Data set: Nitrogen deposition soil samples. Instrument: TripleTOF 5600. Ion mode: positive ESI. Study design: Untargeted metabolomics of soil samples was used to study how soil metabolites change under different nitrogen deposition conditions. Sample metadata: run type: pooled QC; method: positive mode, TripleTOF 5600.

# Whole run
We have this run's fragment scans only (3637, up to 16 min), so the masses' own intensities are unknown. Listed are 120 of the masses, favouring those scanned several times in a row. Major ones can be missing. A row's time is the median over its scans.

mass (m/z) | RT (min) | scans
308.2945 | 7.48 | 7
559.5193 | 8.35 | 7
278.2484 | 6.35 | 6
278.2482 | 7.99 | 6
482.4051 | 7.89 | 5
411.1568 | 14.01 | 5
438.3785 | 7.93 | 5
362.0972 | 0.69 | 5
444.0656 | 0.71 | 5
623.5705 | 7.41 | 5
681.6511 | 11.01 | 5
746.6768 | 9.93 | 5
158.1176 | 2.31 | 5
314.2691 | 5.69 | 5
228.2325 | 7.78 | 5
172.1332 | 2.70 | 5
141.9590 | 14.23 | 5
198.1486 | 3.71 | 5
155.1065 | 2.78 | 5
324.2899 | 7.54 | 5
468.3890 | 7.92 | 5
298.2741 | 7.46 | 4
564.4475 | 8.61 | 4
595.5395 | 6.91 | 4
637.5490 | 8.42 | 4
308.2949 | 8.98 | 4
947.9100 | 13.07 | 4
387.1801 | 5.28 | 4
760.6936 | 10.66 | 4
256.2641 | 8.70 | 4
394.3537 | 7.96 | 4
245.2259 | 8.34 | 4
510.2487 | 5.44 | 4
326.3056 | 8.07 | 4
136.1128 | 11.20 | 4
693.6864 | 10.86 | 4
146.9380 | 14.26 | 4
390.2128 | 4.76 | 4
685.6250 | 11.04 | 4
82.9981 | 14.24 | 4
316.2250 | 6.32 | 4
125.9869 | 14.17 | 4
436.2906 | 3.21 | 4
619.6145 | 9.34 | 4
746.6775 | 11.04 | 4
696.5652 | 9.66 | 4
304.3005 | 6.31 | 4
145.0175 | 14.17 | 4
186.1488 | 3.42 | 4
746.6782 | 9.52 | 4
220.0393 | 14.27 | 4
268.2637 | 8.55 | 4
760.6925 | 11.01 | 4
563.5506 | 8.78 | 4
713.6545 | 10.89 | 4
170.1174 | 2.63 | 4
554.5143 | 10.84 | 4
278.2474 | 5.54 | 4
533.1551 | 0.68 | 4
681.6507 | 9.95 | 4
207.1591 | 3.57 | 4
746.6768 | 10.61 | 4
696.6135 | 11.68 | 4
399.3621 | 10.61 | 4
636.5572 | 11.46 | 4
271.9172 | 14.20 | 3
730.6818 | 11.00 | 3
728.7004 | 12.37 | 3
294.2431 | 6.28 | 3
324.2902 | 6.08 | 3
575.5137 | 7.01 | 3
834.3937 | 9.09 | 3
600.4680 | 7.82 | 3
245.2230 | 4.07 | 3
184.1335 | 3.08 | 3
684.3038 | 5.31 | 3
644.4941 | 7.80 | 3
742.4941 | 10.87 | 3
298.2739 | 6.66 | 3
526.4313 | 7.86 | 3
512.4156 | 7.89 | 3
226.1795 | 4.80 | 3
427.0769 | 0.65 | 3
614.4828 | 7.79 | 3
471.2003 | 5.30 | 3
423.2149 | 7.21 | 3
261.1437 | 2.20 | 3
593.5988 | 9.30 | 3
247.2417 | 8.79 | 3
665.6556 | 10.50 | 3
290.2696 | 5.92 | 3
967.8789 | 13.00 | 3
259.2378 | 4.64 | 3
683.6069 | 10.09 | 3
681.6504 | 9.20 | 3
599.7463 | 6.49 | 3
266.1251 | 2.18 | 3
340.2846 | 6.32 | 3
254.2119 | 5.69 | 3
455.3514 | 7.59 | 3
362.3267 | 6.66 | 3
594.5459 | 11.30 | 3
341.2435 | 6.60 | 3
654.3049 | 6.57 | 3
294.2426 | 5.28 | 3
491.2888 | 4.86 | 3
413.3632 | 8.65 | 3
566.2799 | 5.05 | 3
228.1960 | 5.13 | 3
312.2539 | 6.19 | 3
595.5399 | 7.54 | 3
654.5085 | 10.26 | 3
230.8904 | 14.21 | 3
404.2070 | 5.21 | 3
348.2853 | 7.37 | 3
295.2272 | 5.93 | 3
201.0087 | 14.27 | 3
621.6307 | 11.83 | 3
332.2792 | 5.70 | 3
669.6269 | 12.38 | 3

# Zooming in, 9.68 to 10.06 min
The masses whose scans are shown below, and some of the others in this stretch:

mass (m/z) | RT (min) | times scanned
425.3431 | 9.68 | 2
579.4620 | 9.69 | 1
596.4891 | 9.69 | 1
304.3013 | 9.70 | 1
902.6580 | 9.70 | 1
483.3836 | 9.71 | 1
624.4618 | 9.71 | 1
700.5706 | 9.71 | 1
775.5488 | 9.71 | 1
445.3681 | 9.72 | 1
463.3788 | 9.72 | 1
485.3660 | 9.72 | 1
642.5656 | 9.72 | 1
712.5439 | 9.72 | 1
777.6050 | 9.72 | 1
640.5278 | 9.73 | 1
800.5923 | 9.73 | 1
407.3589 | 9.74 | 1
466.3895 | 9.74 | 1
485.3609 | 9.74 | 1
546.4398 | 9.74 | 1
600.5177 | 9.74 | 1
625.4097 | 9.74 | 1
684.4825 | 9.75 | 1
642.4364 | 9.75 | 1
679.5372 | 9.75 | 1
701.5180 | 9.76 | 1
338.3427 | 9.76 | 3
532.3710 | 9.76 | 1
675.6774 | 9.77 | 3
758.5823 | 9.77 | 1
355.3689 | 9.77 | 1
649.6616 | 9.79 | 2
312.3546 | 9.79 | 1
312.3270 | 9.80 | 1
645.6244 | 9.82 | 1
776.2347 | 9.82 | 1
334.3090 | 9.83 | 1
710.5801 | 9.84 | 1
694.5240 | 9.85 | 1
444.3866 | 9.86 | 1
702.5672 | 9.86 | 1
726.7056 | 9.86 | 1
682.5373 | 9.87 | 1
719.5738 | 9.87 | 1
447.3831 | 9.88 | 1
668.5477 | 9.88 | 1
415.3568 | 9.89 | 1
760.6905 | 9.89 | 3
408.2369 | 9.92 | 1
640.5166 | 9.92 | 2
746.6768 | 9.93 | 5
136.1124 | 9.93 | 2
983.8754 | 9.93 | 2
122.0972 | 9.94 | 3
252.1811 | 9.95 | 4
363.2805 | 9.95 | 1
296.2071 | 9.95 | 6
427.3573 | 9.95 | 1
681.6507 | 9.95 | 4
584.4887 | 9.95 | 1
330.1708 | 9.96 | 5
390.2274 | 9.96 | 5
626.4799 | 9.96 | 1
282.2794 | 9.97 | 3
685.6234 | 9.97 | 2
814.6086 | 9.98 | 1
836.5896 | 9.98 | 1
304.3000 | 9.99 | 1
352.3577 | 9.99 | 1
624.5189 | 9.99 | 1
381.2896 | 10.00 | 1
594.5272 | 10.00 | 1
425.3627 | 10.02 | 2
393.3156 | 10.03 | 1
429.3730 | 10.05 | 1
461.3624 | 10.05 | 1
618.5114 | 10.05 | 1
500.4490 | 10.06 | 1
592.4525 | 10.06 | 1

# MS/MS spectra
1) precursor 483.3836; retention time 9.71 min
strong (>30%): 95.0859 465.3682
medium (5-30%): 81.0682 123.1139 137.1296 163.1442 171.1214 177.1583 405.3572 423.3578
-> Fragments with one fitting formula: 95.0859 C7H11+. Formula: undetermined. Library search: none.

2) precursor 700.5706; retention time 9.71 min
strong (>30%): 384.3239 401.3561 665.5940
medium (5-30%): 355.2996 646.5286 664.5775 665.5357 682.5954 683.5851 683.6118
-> Mass differences fit H2O + NH3 to 665.5357. Formula: undetermined. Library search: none.

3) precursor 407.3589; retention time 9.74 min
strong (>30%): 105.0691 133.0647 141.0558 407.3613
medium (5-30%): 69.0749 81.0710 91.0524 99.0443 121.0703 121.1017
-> Fragments with one fitting formula: 121.1017 C9H13+, 81.0710 C6H9+. Formula: undetermined. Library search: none.

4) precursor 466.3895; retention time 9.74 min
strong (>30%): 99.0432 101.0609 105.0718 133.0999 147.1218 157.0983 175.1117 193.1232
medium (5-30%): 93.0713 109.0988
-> Tentative composition C28H52NO4+. This scan alone may not settle the call.

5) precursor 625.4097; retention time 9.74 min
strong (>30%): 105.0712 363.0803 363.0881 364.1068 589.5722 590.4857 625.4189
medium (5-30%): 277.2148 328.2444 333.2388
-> Fragments with one fitting formula: 105.0712 C8H9+. Formula: undetermined. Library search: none.

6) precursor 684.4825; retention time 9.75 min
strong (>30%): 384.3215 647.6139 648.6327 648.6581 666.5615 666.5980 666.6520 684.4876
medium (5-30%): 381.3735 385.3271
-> Formula: undetermined. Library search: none.

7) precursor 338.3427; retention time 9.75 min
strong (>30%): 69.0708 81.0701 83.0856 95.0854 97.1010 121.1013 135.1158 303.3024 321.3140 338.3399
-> Ion formula C22H44NO+; adduct and structure open. Class: Fatty Acyls.
Peaks: 69.0708: C5H9+; 81.0701: C6H9+; 83.0856: C6H11+; 95.0854: C7H11+; 97.1010: C7H13+; 121.1013: C9H13+; 135.1158: C10H15+; 321.3140: C22H41O+ (loss of NH3); 338.3399: precursor

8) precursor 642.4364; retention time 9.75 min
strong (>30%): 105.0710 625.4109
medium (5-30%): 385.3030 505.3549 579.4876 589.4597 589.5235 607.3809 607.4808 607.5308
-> Mass differences fit NH3 to 625.4109. Fragments with one fitting formula: 105.0710 C8H9+. Formula: undetermined. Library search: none.

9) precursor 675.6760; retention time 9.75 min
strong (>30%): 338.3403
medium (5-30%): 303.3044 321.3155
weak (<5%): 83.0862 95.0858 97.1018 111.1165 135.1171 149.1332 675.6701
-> Ion formula C44H87N2O2+; adduct and structure open.
Peaks: 303.3044: C22H39+; 321.3155: C22H41O+; 338.3403: C22H44NO+; 675.6701: precursor

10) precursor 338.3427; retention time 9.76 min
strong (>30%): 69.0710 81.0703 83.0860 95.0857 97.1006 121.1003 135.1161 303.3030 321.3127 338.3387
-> Lipid FA 22:1 amide (C22H43NO, [M+H]+), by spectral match. Compound class: fatty acid amide.
Peaks: 69.0710: C5H9+; 81.0703: C6H9+; 83.0860: C6H11+; 95.0857: C7H11+; 97.1006: C7H13+; 121.1003: C9H13+; 135.1161: C10H15+; 303.3030: C22H39+ (loss of H2O + NH3); 338.3387: precursor

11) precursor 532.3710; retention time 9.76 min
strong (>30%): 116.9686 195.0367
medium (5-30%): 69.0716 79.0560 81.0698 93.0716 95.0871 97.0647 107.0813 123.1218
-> Fragments with one fitting formula: 81.0698 C6H9+. Formula: undetermined. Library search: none.

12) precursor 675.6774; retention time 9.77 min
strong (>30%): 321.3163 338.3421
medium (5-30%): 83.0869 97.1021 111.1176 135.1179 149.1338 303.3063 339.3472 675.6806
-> Elutes with scan 10, and the two masses fit one molecule, C22H43NO, as [M+H]+ there and [2M+H]+ here. That would make the ion C44H87N2O2+.
Peaks: 83.0869: C6H11+; 97.1021: C7H13+; 111.1176: C8H15+; 135.1179: C10H15+; 149.1338: C11H17+; 303.3063: C22H39+; 321.3163: C22H41O+; 338.3421: C22H44NO+; 675.6806: precursor

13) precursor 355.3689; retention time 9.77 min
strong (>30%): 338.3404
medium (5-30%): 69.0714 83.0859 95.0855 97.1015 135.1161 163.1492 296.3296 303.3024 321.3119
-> Comes out with scan 10, and the two masses fit one molecule, C22H43NO, as [M+H]+ there and [M+NH4]+ here. The ion is then C22H47N2O+.
Peaks: 83.0859: C6H11+; 95.0855: C7H11+; 97.1015: C7H13+; 135.1161: C10H15+; 163.1492: C12H19+; 338.3404: C22H44NO+ (loss of NH3)

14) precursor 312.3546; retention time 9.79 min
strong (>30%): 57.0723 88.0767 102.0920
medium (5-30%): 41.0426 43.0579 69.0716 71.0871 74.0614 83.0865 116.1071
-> Fragments with one fitting formula: 102.0920 C5H12NO+, 88.0767 C4H10NO+, 83.0865 C6H11+. Formula: undetermined. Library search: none.

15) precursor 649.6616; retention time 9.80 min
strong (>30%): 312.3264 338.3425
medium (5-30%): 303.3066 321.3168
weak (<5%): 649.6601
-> Tentative composition C42H85N2O2+.
Peaks: 303.3066: C22H39+; 312.3264: C20H42NO+; 321.3168: C22H41O+; 338.3425: C22H44NO+; 649.6601: precursor

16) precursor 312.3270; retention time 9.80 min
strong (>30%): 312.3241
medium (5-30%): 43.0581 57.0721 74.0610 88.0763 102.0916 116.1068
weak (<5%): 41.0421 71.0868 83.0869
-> Tentatively Icosanamide, CCCCCCCCCCCCCCCCCCCC(N)=O or a related isomer (C20H41NO, [M+H]+). Class: Fatty Acyls.
Candidates for C20H41NO [M+H]+, with the chance of each: Icosanamide, CCCCCCCCCCCCCCCCCCCC(N)=O 35%; none of these 65%
Peaks: 71.0868: C5H11+; 74.0610: C3H8NO+; 83.0869: C6H11+; 88.0763: C4H10NO+; 102.0916: C5H12NO+; 116.1068: C6H14NO+; 312.3241: precursor

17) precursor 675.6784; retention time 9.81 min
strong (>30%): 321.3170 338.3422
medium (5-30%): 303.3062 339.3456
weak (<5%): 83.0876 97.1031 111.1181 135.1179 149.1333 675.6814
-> Appears at about the same time as scan 10, and together they fit one molecule, C22H43NO, as [M+H]+ there and [2M+H]+ here. The ion is then C44H87N2O2+.
Peaks: 135.1179: C10H15+; 303.3062: C22H39+; 321.3170: C22H41O+; 338.3422: C22H44NO+; 675.6814: precursor

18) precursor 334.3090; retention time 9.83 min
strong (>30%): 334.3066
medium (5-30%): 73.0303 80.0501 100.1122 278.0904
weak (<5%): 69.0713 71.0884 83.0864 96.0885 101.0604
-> Elutes with scan 16, and the two masses fit one molecule, C20H41NO, as [M+H]+ there and [M+Na]+ here. The ion is then C20H41NNaO+.

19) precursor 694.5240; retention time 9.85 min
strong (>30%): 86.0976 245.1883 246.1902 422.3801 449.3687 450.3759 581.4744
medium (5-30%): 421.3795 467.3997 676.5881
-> Fragments with one fitting formula: 86.0976 C5H12N+. Commonly read as 86.0976 (leucine or isoleucine immonium), though other structures fit. Formula: undetermined. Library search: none.

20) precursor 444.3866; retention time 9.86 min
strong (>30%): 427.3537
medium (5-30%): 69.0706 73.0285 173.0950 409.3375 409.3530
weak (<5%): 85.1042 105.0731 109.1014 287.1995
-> Fragments with one fitting formula: 73.0285 C3H5O2+, 69.0706 C5H9+. Formula: undetermined. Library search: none.

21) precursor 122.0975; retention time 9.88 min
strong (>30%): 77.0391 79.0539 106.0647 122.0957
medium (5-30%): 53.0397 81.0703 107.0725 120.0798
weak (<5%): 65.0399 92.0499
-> C8H12N+; most likely C8H11N as [M+H]+. No structure assigned. Class: Pyridines and derivatives.
Candidates for C8H11N [M+H]+, with the chance of each: 2,4,6-Trimethylpyridine, Cc1cc(C)nc(C)c1 28%; 2,3,6-trimethylpyridine, Cc1ccc(C)c(C)n1 6%; 2,3,5-Trimethylpyridine, Cc1cnc(C)c(C)c1 4%; none of these 62%
Peaks: 53.0397: C4H5+ (loss of C4H7N); 65.0399: C5H5+ (loss of C3H7N); 77.0391: C6H5+ (loss of C2H7N); 79.0539: C6H7+ (loss of C2H5N); 81.0703: C6H9+ (loss of C2H3N); 92.0499: C6H6N+ (loss of C2H6); 106.0647: C7H8N+ (loss of CH4); 107.0725: C7H9N+•; 122.0957: precursor

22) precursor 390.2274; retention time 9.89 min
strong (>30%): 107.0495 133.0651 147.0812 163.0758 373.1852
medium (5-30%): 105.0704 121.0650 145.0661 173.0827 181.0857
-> Ion formula C22H32NO5+; adduct and structure open.
Peaks: 105.0704: C8H9+; 107.0495: C7H7O+; 121.0650: C8H9O+; 133.0651: C9H9O+; 145.0661: C10H9O+; 147.0812: C10H11O+; 163.0758: C10H11O2+; 173.0827: C11H11NO+•; 181.0857: C10H13O3+

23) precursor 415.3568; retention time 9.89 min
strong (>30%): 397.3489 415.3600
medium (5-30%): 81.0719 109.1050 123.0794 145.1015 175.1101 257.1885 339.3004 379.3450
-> Ion formula C28H47O2+; adduct and structure open.
Peaks: 123.0794: C8H11O+; 145.1015: C11H13+; 257.1885: C18H25O+; 397.3489: C28H45O+ (loss of H2O); 415.3600: precursor

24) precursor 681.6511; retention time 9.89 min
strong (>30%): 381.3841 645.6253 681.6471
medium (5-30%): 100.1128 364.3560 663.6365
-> C42H85N2O4+; most likely C42H84N2O4 as [M+H]+. No structure assigned. Class: Fatty Acyls.
Candidates for C42H84N2O4 [M+H]+, with the chance of each: CCCCCCC(O)CCCCCCCCCCC(=O)NCCCCCCNC(=O)CCCCCCCCCCC(O)CCCCCC 46%; CCCCCCCCC(O)CCCCCCCCC(=O)NCCCCCCNC(=O)CCCCCCCCC(O)CCCCCCCC 5%; none of these 49%
Peaks: 100.1128: C6H14N+; 364.3560: C24H46NO+; 381.3841: C24H49N2O+; 645.6253: C42H81N2O2+ (loss of 2 H2O); 663.6365: C42H83N2O3+ (loss of H2O); 681.6471: precursor

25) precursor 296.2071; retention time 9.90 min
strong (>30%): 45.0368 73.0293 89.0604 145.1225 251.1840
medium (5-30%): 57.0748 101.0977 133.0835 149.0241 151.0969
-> C13H30NO6+; most likely C13H26O6 as [M+NH4]+. No structure assigned.
Candidates for C13H26O6 [M+NH4]+, with the chance of each: CCCCOCCOCCOCCOCCOC=O (in silico) 22%; none of these 78%
Peaks: 73.0293: C3H5O2+; 89.0604: C4H9O2+; 145.1225: C8H17O2+; 151.0969: C6H15O4+; 251.1840: C12H27O5+ (loss of CH3NO)

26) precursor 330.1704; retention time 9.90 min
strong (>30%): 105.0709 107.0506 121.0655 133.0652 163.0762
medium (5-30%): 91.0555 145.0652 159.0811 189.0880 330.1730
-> Formula C19H20O4, ion [M+NH4]+. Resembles 2,2`-{Methylenebis[(4,1-phenylene)oxymethylene]}bis(oxirane) (c1cc(OCC2CO2)ccc1Cc1ccc(OCC2CO2)cc1) but not peak for peak; possibly an isomer.
Peaks: 91.0555: C7H7+; 121.0655: C8H9O+; 133.0652: C9H9O+; 145.0652: C10H9O+; 159.0811: C11H11O+; 163.0762: C10H11O2+; 330.1730: precursor

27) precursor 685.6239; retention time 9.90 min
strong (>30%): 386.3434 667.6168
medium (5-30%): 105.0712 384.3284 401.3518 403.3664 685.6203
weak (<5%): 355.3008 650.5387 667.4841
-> C44H81N2O3+; most likely C44H80N2O3 as [M+H]+. No structure assigned. Class: Fatty Acyls.
Candidates for C44H80N2O3 [M+H]+, with the chance of each: CCCCCCCCCCCCCCCCCC(=O)NCc1cccc(CNC(=O)CCCCCCCCCCC(O)CCCCCC)c1 16%; CCCCCCCCCCCCCCCCCC(=O)NCc1cccc(CNC(=O)CCCCCCCCCCCCCCCCCO)c1 (in silico) 3%; none of these 81%
Peaks: 105.0712: C8H9+; 384.3284: C26H42NO+; 386.3434: C26H44NO+; 401.3518: C26H45N2O+; 403.3664: C26H47N2O+; 667.6168: C44H79N2O2+ (loss of H2O); 685.6203: precursor

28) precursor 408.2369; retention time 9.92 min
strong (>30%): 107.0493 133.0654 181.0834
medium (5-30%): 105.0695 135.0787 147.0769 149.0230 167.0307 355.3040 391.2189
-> Tentative composition C22H34NO6+. Another ion of the same compound would help confirm this.
Peaks: 105.0695: C8H9+; 107.0493: C7H7O+; 133.0654: C9H9O+; 149.0230: C8H5O3+

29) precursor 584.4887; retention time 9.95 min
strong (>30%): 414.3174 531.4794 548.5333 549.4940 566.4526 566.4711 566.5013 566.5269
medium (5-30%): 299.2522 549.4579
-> Formula: undetermined. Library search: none.

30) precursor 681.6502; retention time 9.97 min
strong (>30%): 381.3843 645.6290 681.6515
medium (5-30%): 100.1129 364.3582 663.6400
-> C42H85N2O4+; most likely C42H84N2O4 as [M+H]+. No structure assigned. Class: Fatty Acyls.
Candidates for C42H84N2O4 [M+H]+, with the chance of each: CCCCCCC(O)CCCCCCCCCCC(=O)NCCCCCCNC(=O)CCCCCCCCCCC(O)CCCCCC 46%; CCCCCCCCC(O)CCCCCCCCC(=O)NCCCCCCNC(=O)CCCCCCCCC(O)CCCCCCCC 5%; none of these 49%
Peaks: 100.1129: C6H14N+; 364.3582: C24H46NO+; 381.3843: C24H49N2O+; 645.6290: C42H81N2O2+ (loss of 2 H2O); 663.6400: C42H83N2O3+ (loss of H2O); 681.6515: precursor

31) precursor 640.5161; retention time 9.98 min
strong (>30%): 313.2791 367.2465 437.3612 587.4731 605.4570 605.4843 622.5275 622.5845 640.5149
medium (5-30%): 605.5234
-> Tentative composition C37H70NO7+.

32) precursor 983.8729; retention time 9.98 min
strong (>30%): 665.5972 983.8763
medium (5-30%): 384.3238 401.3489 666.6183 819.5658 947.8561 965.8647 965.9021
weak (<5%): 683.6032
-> Mass differences fit H2O to 965.8647, 2 H2O to 947.8561. Formula: undetermined. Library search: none.

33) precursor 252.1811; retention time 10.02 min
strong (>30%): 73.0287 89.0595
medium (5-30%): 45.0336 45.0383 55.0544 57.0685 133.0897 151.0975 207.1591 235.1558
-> [M+NH4]+ of C11H22O5; best candidate, uncertain: 2-[2-(2-butoxyethoxy)ethoxy]ethyl formate, CCCCOCCOCCOCCOC=O. Class: Carboxylic acids and derivatives.
Candidates for C11H22O5 [M+NH4]+, with the chance of each: 2-[2-(2-butoxyethoxy)ethoxy]ethyl formate, CCCCOCCOCCOCCOC=O 52%; none of these 48%
Peaks: 45.0336: C2H5O+; 55.0544: C4H7+; 73.0287: C3H5O2+; 89.0595: C4H9O2+; 151.0975: C6H15O4+; 207.1591: C10H23O4+ (loss of CH3NO); 235.1558: C11H23O5+ (loss of NH3)

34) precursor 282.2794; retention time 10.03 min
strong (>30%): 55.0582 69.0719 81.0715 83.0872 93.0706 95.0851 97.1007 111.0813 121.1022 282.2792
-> Ion formula C18H36NO+; adduct and structure open. Class: Fatty Acyls. May be an in-source fragment.
Peaks: 93.0706: C7H9+; 95.0851: C7H11+; 97.1007: C7H13+; 111.0813: C7H11O+; 121.1022: C9H13+; 282.2792: precursor

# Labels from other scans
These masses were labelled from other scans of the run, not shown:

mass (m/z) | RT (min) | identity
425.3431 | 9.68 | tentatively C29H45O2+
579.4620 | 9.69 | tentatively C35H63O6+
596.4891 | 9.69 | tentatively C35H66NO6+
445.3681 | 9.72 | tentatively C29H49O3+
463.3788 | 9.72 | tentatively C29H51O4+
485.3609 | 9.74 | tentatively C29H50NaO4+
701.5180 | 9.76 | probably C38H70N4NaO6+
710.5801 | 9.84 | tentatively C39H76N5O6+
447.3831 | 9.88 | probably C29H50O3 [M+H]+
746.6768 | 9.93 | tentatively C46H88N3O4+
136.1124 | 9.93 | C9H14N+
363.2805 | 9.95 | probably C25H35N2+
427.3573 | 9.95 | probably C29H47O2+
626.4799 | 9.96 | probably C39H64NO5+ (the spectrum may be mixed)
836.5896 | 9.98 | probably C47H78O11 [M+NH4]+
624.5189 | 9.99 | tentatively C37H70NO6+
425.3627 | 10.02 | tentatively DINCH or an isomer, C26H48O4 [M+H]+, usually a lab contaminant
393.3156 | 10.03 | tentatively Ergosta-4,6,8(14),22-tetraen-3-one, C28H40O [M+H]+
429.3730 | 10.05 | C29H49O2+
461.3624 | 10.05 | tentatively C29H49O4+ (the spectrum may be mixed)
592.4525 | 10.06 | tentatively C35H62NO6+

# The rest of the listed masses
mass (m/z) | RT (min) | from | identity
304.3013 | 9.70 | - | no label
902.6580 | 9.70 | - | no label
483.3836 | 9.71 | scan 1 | no label
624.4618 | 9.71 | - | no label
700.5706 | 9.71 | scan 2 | no label
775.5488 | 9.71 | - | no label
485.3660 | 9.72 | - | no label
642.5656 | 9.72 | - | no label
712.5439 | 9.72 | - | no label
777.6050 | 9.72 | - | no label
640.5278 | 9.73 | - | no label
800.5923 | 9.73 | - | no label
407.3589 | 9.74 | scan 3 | no label
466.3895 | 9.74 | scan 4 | tentatively C28H52NO4+
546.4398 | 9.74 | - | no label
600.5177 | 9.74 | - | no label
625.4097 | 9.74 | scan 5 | no label
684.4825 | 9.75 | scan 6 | no label
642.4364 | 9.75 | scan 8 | no label
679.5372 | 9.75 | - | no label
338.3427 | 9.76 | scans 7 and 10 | putatively FA 22:1 amide, C22H43NO [M+H]+, usually a lab contaminant
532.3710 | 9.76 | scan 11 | no label
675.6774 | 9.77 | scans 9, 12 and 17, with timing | probably [2M+H]+ of the molecule that gives 338.3427 (putatively FA 22:1 amide), usually a lab contaminant
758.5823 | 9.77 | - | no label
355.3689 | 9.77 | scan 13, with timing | probably [M+NH4]+ of the molecule that gives 338.3427 (putatively FA 22:1 amide), usually a lab contaminant
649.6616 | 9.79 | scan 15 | tentatively C42H85N2O2+
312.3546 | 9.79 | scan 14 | no label
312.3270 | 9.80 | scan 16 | tentatively Icosanamide or an isomer, C20H41NO [M+H]+
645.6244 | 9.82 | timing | probably [2M+Na]+ of the molecule that gives 312.3270 (tentatively Icosanamide or an isomer)
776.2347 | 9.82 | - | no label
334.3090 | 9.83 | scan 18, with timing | probably [M+Na]+ of the molecule that gives 312.3270 (tentatively Icosanamide or an isomer)
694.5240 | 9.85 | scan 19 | no label
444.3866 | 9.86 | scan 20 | no label
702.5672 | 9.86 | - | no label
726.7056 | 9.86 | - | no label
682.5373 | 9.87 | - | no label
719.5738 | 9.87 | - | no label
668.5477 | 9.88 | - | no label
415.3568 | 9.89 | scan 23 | C28H47O2+
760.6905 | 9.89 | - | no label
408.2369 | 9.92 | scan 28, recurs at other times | tentatively C22H34NO6+ (perhaps background, or a peak's tail)
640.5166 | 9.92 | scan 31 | tentatively C37H70NO7+
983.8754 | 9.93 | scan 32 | no label
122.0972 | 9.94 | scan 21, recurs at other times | probably C8H11N [M+H]+ (perhaps background, or a peak's tail)
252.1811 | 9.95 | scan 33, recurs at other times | tentatively 2-[2-(2-butoxyethoxy)ethoxy]ethyl formate, C11H22O5 [M+NH4]+, usually a lab contaminant (perhaps background, or a peak's tail)
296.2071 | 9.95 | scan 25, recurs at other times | probably C13H26O6 [M+NH4]+ (perhaps background, or a peak's tail)
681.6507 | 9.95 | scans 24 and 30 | probably C42H84N2O4 [M+H]+
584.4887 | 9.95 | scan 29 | no label
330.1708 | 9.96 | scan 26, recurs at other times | tentatively 2,2`-{Methylenebis[(4,1-phenylene)oxymethylene]}bis(oxirane) or an isomer, C19H20O4 [M+NH4]+, usually a lab contaminant (perhaps background, or a peak's tail)
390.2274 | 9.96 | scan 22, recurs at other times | C22H32NO5+ (perhaps background, or a peak's tail)
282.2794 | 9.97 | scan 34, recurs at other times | C18H36NO+ (perhaps background, or a peak's tail)
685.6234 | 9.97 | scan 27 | probably C44H80N2O3 [M+H]+
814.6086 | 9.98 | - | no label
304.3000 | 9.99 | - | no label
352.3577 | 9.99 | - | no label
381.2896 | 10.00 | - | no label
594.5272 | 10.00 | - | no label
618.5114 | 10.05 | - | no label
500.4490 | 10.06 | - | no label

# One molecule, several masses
- At 9.76 min, 3 masses probably come from one molecule, putatively FA 22:1 amide (C22H43NO), usually a lab contaminant: 338.3427 [M+H]+, 355.3689 [M+NH4]+ and 675.6774 [2M+H]+.
- At 9.80 min, 3 masses probably come from one molecule, tentatively Icosanamide or an isomer (C20H41NO): 312.3270 [M+H]+, 334.3090 [M+Na]+ and 645.6244 [2M+Na]+.